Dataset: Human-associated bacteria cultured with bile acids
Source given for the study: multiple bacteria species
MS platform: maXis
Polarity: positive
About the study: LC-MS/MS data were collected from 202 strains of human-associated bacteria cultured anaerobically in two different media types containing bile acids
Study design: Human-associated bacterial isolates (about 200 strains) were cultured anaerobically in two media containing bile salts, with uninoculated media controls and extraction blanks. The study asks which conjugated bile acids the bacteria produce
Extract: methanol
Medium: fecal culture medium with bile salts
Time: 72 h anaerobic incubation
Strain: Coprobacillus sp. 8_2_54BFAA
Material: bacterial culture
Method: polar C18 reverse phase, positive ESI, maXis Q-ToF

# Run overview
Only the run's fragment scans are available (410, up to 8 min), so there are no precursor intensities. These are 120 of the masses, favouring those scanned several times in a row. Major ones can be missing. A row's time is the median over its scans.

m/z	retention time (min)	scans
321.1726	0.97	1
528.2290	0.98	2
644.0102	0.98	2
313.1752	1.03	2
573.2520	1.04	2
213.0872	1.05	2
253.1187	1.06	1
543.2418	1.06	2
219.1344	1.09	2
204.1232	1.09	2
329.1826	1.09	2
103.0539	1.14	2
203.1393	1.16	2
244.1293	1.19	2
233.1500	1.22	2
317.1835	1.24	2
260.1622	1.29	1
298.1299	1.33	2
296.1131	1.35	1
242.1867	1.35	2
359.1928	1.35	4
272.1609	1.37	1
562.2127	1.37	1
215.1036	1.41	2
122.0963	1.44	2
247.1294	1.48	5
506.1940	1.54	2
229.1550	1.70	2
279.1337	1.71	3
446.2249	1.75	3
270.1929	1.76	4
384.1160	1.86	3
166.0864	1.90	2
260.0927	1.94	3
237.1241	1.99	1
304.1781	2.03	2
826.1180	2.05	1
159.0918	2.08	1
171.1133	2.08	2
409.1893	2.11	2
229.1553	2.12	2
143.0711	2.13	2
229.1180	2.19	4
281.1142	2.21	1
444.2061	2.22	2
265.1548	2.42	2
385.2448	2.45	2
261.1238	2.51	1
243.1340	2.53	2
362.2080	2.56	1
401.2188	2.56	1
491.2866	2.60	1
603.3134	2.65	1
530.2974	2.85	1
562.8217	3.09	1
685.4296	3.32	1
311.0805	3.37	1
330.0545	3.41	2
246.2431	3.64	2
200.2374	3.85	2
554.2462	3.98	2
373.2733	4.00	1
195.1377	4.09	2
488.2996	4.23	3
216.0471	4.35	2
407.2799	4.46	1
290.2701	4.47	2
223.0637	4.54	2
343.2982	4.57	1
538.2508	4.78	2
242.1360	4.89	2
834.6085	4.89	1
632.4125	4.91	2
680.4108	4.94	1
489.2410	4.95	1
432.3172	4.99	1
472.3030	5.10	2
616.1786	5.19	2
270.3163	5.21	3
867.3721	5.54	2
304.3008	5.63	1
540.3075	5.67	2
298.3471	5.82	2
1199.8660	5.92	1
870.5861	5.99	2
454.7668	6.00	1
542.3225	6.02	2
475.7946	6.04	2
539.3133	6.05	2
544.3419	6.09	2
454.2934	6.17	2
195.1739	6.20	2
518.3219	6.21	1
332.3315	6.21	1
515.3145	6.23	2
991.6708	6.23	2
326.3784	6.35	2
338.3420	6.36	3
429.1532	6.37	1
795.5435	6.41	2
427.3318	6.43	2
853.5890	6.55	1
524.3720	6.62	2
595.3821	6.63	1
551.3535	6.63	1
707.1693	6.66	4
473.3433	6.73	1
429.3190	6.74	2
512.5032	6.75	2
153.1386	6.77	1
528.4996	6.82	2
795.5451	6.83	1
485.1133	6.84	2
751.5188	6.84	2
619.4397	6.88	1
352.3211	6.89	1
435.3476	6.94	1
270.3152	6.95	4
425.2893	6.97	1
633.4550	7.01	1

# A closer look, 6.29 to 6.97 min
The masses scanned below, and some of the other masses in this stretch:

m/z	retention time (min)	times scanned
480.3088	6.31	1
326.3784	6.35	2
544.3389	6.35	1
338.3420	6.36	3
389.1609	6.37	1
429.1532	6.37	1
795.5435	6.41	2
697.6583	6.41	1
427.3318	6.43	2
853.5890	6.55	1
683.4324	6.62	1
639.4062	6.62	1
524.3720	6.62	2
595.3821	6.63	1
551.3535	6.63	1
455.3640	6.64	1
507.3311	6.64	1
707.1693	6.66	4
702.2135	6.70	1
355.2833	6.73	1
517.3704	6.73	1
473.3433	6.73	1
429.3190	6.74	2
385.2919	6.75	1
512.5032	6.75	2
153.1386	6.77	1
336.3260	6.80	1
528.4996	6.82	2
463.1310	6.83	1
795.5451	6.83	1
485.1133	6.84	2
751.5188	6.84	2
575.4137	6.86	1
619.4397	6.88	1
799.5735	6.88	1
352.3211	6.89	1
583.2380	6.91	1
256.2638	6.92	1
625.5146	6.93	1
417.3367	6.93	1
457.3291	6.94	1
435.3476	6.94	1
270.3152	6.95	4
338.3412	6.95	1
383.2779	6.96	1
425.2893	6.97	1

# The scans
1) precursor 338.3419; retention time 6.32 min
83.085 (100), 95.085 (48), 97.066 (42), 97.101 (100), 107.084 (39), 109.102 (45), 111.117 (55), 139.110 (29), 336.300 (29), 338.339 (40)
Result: Composition C22H44NO+; not identified further.

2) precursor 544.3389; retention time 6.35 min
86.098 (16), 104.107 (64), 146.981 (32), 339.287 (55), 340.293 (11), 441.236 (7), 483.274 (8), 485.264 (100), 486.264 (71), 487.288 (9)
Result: A weak lead: LPC 18:1, C26H52NO7P, [M+Na]+. Estimated probability 0.56.
Peak formulas, by exact mass:
- 485.264 = C23H43NaO7P+ loss of C3H9N
- 441.236 = C21H39NaO6P+
- 339.287 = C19H40NaO3+
- 146.981 = C2H5NaO4P+
- 104.107 = C5H14NO+

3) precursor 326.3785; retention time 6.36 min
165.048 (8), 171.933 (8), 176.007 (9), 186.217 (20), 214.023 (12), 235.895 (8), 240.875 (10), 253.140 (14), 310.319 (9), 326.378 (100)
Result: Composition C22H48N+; not identified further. A better scan would help confirm this.

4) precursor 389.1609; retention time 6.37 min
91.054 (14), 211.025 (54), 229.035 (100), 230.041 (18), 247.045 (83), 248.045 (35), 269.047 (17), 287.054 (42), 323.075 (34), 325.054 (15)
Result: Low-mass fragments fit 91.054 C7H7+. Formula: undetermined. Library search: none.

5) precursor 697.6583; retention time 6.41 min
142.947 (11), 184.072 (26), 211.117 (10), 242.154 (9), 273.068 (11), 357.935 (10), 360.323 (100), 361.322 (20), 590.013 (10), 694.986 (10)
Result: Tentative composition C44H86N2NaO2+. Estimated probability 0.51.
Peak formulas, by exact mass:
- 361.322 = C23H41N2O+
- 360.323 = C22H43NNaO+

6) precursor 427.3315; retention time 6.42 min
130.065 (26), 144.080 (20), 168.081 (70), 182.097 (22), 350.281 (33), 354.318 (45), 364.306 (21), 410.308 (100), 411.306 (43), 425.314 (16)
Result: Tentative composition C27H43N2O2+. A better scan would help confirm this.

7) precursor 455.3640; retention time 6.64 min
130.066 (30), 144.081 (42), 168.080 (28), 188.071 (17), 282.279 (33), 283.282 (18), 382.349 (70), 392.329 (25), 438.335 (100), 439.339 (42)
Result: Tentative composition C29H47N2O2+. A better scan would help confirm this. Estimated probability 0.87.
Peak formulas, by exact mass:
- 438.335 = C29H44NO2+ loss of NH3
- 392.329 = C28H42N+ loss of CH5NO2
- 282.279 = C18H36NO+
- 188.071 = C11H10NO2+
- 168.080 = C12H10N+
- 144.081 = C10H10N+
- 130.066 = C9H8N+

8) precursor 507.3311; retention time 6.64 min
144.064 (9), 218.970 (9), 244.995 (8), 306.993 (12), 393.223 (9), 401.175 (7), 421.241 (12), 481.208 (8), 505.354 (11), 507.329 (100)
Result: Tentative composition C29H47O7+. A better scan would help confirm this.

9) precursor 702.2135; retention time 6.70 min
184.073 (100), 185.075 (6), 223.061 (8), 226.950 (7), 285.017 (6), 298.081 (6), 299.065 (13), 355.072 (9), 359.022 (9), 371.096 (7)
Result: Likely siloxane background ion. A better scan would help confirm this. Estimated probability 0.93.

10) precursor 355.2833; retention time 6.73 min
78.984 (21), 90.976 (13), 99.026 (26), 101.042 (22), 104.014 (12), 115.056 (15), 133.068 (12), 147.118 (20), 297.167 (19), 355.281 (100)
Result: Formula: undetermined. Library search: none.

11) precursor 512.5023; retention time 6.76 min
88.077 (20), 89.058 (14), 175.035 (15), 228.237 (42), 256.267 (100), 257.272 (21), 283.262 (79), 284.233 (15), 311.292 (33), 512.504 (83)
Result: Tentative composition C32H66NO3+. Much of the strong signal is not assigned to this ion.

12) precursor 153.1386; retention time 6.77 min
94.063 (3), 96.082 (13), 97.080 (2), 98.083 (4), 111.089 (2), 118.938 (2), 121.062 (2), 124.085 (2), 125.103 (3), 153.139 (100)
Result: Composition C9H17N2+; not identified further.

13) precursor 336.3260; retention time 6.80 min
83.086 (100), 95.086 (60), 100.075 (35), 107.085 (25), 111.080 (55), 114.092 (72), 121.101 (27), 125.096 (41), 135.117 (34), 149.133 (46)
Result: Ion C22H42NO+, likely [M+H]+ of C22H41NO; structure open. Estimated probability 0.82.
Peak formulas, by exact mass:
- 149.133 = C11H17+
- 135.117 = C10H15+
- 125.096 = C8H13O+
- 121.101 = C9H13+
- 114.092 = C6H12NO+
- 111.080 = C7H11O+
- 107.085 = C8H11+
- 100.075 = C5H10NO+
- 95.086 = C7H11+
- 83.086 = C6H11+

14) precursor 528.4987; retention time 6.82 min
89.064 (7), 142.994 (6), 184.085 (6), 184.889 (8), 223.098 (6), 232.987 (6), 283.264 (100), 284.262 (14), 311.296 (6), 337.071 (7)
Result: Tentative composition C32H66NO4+. Estimated probability 0.74.
Candidates for C32H62O4 [M+NH4]+, with the chance of each:
- ethyl 12-dodecanoyloxyoctadecanoate, CCCCCCCCCCCC(=O)OC(CCCCCC)CCCCCCCCCCC(=O)OCC, p=8%
- 4-tetradecanoyloxybutyl tetradecanoate, CCCCCCCCCCCCCC(=O)OCCCCOC(=O)CCCCCCCCCCCCC, p=6%
- 1-undecanoyloxydecyl undecanoate, CCCCCCCCCCC(=O)OC(CCCCCCCCC)OC(=O)CCCCCCCCCC, p=4%
- diundecan-6-yl decanedioate, CCCCCC(CCCCC)OC(=O)CCCCCCCCC(=O)OC(CCCCC)CCCCC, p=4%
- 1-dodecanoyloxyoctyl dodecanoate, CCCCCCCCCCCC(=O)OC(CCCCCCC)OC(=O)CCCCCCCCCCC, p=3%
- other, p=75%
Peak formulas, by exact mass:
- 311.296 = C20H39O2+
- 283.264 = C18H35O2+

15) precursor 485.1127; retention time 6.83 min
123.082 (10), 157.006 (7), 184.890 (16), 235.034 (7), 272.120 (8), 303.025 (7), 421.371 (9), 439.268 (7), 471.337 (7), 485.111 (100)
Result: Composition C23H21F3N2NaO3S+; not identified further. This ion alone may not settle the call.

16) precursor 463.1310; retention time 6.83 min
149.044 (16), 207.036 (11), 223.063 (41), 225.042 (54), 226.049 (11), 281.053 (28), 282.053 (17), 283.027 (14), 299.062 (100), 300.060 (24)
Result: Formula: undetermined. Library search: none.

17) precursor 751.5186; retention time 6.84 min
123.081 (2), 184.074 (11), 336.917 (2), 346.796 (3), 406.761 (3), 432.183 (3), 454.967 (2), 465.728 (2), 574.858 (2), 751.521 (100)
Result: Tentative composition C38H76N2O10P+. A better scan would help confirm this.

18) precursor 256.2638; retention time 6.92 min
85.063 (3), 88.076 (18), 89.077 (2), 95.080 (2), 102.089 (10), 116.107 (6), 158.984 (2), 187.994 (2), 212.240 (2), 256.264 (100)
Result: Composition C16H34NO+; not identified further.

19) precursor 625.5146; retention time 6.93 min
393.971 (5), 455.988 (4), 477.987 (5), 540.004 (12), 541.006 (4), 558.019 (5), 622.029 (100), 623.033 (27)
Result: Tentative composition C36H69N2O6+. This ion alone may not settle the call. Much of the strong signal is not assigned to this ion.

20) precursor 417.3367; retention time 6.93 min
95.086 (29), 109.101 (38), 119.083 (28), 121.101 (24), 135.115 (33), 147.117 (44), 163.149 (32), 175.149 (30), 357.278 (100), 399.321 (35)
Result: Composition C27H45O3+; not identified further.

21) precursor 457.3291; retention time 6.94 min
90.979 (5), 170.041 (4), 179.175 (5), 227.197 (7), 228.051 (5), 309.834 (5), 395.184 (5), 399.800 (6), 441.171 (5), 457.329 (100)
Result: Composition C27H46NaO4+; not identified further. This ion alone may not settle the call.

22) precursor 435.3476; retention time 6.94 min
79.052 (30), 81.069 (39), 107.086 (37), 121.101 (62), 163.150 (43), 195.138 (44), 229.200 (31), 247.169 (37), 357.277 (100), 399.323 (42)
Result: Composition C27H47O4+; not identified further.

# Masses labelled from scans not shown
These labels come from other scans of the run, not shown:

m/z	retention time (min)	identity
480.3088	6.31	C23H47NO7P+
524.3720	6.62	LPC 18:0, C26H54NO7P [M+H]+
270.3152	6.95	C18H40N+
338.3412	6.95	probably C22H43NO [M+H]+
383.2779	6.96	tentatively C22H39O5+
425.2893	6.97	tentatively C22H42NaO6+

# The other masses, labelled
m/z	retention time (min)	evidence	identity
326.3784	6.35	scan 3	probably C22H48N+
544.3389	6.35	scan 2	tentatively LPC 18:1, C26H52NO7P [M+Na]+
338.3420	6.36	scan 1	probably C22H44NO+
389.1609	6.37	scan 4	unlabelled
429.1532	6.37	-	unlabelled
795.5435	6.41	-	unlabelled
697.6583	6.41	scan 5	tentatively C44H86N2NaO2+
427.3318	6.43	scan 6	tentatively C27H43N2O2+
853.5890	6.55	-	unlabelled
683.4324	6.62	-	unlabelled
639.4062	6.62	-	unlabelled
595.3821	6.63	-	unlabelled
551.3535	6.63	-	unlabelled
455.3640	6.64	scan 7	tentatively C29H47N2O2+
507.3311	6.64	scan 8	tentatively C29H47O7+
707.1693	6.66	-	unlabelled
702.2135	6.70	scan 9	probably a siloxane background ion
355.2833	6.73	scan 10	unlabelled
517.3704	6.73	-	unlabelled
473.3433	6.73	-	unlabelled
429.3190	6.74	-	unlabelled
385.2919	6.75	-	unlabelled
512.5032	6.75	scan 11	tentatively C32H66NO3+ (the spectrum may be mixed)
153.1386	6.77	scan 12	probably C9H17N2+
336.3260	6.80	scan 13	probably C22H41NO [M+H]+
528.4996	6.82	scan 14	tentatively C32H66NO4+
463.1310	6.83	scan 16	unlabelled
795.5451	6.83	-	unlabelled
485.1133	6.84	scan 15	probably C23H21F3N2NaO3S+
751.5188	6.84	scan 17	tentatively C38H76N2O10P+
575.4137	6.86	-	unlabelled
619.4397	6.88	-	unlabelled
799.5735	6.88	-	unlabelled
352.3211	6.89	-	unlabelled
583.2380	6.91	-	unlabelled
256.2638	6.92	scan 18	probably C16H34NO+
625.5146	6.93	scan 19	tentatively C36H69N2O6+ (the spectrum may be mixed)
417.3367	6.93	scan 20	probably C27H45O3+
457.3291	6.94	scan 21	probably C27H46NaO4+
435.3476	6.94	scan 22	probably C27H47O4+